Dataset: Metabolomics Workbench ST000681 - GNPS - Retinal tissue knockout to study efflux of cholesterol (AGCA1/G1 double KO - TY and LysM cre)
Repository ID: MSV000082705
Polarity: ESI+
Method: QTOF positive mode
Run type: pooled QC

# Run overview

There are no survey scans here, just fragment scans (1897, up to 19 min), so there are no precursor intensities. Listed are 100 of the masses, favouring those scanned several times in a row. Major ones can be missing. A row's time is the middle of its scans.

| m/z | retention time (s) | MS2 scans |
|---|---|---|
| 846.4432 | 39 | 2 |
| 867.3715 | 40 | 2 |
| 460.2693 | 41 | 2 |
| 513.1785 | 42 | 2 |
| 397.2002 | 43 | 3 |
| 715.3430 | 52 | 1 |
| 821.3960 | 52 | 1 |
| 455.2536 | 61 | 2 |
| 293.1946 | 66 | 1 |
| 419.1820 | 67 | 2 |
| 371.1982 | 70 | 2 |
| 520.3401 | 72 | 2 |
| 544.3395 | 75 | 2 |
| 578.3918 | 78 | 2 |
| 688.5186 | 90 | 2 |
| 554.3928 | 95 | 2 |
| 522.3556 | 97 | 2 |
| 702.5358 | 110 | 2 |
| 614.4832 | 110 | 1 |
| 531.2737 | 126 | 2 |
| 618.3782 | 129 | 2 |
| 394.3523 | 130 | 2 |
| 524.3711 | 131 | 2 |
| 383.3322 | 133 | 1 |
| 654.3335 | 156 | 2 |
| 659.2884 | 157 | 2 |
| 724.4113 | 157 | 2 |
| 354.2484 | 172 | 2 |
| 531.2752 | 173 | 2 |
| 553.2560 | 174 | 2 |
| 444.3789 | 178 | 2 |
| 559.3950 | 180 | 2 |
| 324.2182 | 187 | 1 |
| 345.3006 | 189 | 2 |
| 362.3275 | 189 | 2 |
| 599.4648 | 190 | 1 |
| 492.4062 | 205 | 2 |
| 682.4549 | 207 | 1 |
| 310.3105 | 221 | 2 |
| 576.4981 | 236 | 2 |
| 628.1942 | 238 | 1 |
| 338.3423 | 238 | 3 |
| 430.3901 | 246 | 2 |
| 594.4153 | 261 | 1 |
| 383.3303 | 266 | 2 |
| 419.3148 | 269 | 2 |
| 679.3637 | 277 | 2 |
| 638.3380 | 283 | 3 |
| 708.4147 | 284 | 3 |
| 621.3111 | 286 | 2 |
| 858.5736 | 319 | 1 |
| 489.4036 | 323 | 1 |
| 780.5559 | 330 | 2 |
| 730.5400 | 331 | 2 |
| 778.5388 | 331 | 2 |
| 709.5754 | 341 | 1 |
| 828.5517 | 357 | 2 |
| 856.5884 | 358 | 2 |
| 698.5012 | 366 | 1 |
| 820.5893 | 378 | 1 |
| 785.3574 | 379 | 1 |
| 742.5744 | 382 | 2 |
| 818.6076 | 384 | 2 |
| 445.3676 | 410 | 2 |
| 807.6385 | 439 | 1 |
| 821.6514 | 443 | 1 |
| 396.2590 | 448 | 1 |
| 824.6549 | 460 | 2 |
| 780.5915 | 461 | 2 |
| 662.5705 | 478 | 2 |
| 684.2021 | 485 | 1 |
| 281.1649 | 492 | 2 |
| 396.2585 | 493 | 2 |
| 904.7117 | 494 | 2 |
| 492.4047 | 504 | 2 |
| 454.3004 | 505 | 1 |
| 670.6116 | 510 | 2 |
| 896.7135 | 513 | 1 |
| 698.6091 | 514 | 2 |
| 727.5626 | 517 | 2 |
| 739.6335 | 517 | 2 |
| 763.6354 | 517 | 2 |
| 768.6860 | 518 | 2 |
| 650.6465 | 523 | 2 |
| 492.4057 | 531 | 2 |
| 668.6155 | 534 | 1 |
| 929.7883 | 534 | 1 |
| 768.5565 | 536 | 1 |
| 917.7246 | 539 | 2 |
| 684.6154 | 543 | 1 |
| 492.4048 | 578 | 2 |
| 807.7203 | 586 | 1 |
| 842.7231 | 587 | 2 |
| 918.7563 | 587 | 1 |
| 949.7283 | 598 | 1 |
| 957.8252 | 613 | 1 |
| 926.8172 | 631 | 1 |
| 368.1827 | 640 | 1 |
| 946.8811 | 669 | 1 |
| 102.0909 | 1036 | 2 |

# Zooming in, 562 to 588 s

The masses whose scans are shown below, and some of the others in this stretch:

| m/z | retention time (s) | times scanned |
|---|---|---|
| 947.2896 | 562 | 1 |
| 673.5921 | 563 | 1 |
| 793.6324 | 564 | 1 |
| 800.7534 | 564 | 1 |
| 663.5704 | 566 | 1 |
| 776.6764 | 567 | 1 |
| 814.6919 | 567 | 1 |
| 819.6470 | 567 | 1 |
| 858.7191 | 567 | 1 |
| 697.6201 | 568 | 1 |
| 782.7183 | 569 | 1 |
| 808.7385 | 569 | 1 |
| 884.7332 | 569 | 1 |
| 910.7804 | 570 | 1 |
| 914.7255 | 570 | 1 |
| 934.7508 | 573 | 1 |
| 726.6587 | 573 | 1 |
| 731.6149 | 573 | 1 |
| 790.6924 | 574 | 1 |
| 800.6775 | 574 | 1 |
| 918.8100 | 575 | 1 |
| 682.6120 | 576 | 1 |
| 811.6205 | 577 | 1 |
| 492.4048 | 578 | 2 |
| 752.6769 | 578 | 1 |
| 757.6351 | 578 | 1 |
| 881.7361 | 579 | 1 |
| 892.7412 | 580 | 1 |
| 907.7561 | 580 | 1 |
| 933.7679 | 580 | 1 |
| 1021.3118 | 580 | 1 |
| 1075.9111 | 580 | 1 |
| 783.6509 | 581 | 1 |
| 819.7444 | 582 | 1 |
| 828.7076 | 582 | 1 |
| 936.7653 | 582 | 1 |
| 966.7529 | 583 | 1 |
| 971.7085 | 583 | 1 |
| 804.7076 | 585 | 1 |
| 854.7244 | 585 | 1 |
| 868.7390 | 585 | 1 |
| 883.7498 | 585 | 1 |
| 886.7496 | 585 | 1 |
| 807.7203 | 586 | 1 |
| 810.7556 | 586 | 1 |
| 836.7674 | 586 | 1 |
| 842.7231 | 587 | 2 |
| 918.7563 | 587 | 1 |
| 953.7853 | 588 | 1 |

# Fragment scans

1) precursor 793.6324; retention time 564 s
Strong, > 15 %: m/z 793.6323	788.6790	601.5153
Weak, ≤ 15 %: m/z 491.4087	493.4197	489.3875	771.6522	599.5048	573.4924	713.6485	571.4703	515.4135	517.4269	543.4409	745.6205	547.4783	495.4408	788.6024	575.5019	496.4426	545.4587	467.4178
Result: Ion formula probably C49H86NaO6+.

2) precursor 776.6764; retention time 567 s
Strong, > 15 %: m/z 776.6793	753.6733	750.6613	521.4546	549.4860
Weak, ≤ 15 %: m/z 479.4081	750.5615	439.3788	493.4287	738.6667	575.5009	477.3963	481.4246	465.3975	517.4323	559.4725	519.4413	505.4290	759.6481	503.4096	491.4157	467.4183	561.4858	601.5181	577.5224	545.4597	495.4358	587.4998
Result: Composition C48H90NO6+; not identified further. (p = 0.91). Likely class: Glycerolipids.
Peak assignments:
- 776.6793 C48H90NO6+ precursor
- 759.6481 C48H87O6+
- 750.6613 C46H88NO6+
- 601.5181 C39H69O4+
- 587.4998 C38H67O4+
- 575.5009 C37H67O4+
- 561.4858 C36H65O4+
- 559.4725 C36H63O4+
- 549.4860 C35H65O4+
- 521.4546 C33H61O4+
- 519.4413 C33H59O4+
- 503.4096 C32H55O4+
- 481.4246 C30H57O4+
- 479.4081 C30H55O4+
- 439.3788 C27H51O4+

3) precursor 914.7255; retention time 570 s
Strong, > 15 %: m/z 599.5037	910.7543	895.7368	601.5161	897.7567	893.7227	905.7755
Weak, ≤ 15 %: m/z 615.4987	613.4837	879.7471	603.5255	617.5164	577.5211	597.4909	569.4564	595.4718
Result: Ion formula probably C59H96NO6+.

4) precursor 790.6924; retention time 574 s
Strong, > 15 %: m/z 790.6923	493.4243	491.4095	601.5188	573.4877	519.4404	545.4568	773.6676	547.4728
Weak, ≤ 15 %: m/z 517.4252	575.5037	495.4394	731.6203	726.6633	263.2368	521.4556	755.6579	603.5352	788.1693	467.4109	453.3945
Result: triacylglycerol; TG 46:3; C49H88O6; [M+NH4]+.
Peak assignments:
- 790.6923 C49H92NO6+ precursor
- 773.6676 C49H89O6+
- 755.6579 C49H87O5+
- 731.6203 C46H83O6+
- 726.6633 C44H88NO6+
- 603.5352 C39H71O4+
- 601.5188 C39H69O4+
- 575.5037 C37H67O4+
- 573.4877 C37H65O4+
- 547.4728 C35H63O4+
- 545.4568 C35H61O4+
- 521.4556 C33H61O4+
- 519.4404 C33H59O4+
- 517.4252 C33H57O4+
- 495.4394 C31H59O4+
- 493.4243 C31H57O4+
- 491.4095 C31H55O4+
- 263.2368 C18H31O+

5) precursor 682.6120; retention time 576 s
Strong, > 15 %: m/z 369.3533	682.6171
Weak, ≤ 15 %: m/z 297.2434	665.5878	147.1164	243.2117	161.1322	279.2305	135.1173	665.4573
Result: Composition C45H80NO3+; not identified further.

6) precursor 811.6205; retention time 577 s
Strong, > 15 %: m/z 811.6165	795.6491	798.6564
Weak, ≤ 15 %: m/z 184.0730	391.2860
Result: Elutes with scan 4, and the two masses fit one molecule, C49H88O6, as [M+NH4]+ there and [M+K]+ here. That would make the ion C49H88KO6+.

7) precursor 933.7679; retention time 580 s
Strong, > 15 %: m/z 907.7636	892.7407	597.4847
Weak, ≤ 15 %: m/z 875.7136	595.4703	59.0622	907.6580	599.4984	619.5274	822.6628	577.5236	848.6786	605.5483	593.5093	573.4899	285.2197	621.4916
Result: Ion formula probably C59H101N2O6+. This ion alone may not settle the call. (p = 0.69).
Peak assignments:
- 907.7636 C58H101NO6+•
- 892.7407 C57H98NO6+
- 875.7136 C57H95O6+
- 822.6628 C52H88NO6+
- 619.5274 C39H71O5+
- 599.4984 C34H67N2O6+

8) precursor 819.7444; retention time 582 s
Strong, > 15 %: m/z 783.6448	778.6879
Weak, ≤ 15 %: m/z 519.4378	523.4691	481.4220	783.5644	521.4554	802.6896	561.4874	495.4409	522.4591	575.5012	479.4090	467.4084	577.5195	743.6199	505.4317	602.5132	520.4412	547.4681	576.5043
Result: Ion formula probably C52H99O6+. Some main peaks are unassigned, so the spectrum may be mixed.

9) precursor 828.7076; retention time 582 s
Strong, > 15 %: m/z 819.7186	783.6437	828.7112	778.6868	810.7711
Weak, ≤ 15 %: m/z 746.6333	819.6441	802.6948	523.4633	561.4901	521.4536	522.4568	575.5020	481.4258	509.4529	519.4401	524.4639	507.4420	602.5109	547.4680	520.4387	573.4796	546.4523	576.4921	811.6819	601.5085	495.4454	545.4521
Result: Ion formula probably C52H94NO6+.

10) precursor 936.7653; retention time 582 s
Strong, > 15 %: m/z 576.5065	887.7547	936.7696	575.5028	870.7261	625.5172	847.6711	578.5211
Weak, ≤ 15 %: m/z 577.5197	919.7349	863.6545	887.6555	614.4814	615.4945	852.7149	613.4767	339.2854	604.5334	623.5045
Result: Ion formula probably C59H102NO7+. This ion alone may not settle the call.

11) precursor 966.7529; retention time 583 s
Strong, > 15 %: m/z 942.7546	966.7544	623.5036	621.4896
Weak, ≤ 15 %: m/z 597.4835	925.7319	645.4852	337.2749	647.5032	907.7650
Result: Composition C63H100NO6+; not identified further.

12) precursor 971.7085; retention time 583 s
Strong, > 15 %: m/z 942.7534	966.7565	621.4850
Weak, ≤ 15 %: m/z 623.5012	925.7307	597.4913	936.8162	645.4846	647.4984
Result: Ion formula probably C63H96NaO6+. This ion alone may not settle the call. Some main peaks are unassigned, so the spectrum may be mixed.

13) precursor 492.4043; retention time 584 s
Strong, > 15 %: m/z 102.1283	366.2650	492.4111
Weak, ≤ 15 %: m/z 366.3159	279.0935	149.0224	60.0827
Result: Ion formula probably C30H54NO4+. (p = 0.74).
Peak assignments:
- 366.2650 C21H36NO4+
- 149.0224 C8H5O3+
- 102.1283 C6H16N+
Possible structures for C30H53NO4 [M+H]+ (probability):
- CCCCCCNC(=O)CCC(C)C1CCC2C3C(O)CC4CC(O)CCC4(C)C3CC(O)C12C 0.14
- CCCCCCNC(=O)CCC(C)C1CCC2C3C(O)C(O)C4CC(O)CCC4(C)C3CCC12C (in silico) 0.05
- not listed 0.81

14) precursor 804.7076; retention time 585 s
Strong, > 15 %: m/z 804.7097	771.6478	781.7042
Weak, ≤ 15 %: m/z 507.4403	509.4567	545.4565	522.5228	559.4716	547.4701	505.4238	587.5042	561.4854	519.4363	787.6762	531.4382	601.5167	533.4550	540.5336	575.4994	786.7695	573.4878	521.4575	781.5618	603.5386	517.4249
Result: Ion formula probably C50H94NO6+.

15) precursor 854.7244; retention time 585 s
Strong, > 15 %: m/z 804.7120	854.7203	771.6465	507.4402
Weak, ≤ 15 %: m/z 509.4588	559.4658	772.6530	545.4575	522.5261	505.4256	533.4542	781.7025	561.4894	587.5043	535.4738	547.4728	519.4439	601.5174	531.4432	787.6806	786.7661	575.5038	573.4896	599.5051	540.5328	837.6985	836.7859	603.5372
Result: Ion formula probably C54H96NO6+. A better scan would help confirm this.

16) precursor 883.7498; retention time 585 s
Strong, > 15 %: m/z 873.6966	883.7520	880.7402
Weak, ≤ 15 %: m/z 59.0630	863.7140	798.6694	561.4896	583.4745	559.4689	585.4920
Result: Composition C55H99N2O6+; not identified further. This ion alone may not settle the call. Some main peaks are unassigned, so the spectrum may be mixed.

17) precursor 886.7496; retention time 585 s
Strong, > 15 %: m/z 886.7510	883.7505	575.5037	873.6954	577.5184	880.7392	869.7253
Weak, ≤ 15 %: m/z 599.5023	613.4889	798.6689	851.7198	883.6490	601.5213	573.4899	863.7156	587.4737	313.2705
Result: Ion formula probably C55H100NO7+. A better scan would help confirm this.

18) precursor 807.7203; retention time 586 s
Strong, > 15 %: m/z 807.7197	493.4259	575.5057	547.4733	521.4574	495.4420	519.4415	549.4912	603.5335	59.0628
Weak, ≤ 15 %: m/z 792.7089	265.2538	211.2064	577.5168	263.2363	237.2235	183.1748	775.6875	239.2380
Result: Ion formula probably C49H95N2O6+. This ion alone may not settle the call. (p = 0.58).
Peak assignments:
- 807.7197 C49H95N2O6+ precursor
- 603.5335 C39H71O4+
- 575.5057 C37H67O4+
- 547.4733 C35H63O4+
- 521.4574 C33H61O4+
- 519.4415 C33H59O4+
- 495.4420 C31H59O4+
- 493.4259 C31H57O4+
- 265.2538 C18H33O+

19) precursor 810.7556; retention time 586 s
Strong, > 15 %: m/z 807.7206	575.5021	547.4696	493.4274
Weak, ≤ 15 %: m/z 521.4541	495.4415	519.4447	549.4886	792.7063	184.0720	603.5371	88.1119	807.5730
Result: Composition C50H100NO6+; not identified further. Some main peaks are unassigned, so the spectrum may be mixed.

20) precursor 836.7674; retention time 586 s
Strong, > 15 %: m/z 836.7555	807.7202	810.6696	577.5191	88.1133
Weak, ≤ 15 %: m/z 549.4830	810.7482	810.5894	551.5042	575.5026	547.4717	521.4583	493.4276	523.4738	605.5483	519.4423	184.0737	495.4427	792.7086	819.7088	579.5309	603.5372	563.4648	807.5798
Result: Ion formula probably C52H102NO6+.

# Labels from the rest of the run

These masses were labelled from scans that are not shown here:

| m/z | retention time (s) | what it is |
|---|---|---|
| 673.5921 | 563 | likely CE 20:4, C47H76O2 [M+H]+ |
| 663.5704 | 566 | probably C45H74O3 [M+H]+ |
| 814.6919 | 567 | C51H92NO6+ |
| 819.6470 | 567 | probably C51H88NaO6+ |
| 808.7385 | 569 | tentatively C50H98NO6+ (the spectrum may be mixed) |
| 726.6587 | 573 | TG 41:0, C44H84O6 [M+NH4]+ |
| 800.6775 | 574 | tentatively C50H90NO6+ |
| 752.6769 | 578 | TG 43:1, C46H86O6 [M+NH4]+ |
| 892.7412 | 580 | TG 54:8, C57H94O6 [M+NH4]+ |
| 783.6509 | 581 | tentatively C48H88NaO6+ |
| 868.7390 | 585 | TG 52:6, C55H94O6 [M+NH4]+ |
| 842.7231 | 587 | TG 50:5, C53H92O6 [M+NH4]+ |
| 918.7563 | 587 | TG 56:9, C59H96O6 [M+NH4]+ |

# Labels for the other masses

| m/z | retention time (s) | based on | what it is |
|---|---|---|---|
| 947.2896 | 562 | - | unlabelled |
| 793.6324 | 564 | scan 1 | tentatively C49H86NaO6+ |
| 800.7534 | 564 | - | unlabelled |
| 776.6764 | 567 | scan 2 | C48H90NO6+ |
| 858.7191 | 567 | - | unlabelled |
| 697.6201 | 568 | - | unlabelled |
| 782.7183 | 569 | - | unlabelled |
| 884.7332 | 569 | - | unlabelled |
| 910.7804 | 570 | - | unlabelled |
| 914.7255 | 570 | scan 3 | tentatively C59H96NO6+ |
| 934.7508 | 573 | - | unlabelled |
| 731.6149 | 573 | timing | probably [M+Na]+ of the molecule that gives 726.6587 (TG 41:0) |
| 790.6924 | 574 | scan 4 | TG 46:3, C49H88O6 [M+NH4]+ |
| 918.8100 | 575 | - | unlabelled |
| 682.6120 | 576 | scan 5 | probably C45H80NO3+ |
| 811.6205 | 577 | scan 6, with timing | probably [M+K]+ of the molecule that gives 790.6924 (TG 46:3) |
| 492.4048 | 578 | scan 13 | tentatively C30H54NO4+ |
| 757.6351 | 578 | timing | probably [M+Na]+ of the molecule that gives 752.6769 (TG 43:1) |
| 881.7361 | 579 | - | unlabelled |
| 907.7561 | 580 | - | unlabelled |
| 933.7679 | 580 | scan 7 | tentatively C59H101N2O6+ |
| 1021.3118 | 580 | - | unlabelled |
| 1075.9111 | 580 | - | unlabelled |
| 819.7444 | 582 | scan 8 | tentatively C52H99O6+ (the spectrum may be mixed) |
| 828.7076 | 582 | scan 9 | tentatively C52H94NO6+ |
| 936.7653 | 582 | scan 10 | tentatively C59H102NO7+ |
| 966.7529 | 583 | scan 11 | probably C63H100NO6+ |
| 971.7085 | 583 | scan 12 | tentatively C63H96NaO6+ (the spectrum may be mixed) |
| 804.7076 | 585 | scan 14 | tentatively C50H94NO6+ |
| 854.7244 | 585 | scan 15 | tentatively C54H96NO6+ |
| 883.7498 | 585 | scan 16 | probably C55H99N2O6+ (the spectrum may be mixed) |
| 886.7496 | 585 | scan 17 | tentatively C55H100NO7+ |
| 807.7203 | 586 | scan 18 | tentatively C49H95N2O6+ |
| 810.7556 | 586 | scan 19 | probably C50H100NO6+ (the spectrum may be mixed) |
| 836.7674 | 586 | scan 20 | tentatively C52H102NO6+ |
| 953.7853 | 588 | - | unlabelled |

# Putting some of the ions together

- At 573 s, 2 masses probably come from one molecule, TG 41:0 (C44H84O6): 726.6587 [M+NH4]+ and 731.6149 [M+Na]+.
- At 574 s, 2 masses probably come from one molecule, TG 46:3 (C49H88O6): 790.6924 [M+NH4]+ and 811.6205 [M+K]+.
- At 578 s, 2 masses probably come from one molecule, TG 43:1 (C46H86O6): 752.6769 [M+NH4]+ and 757.6351 [M+Na]+.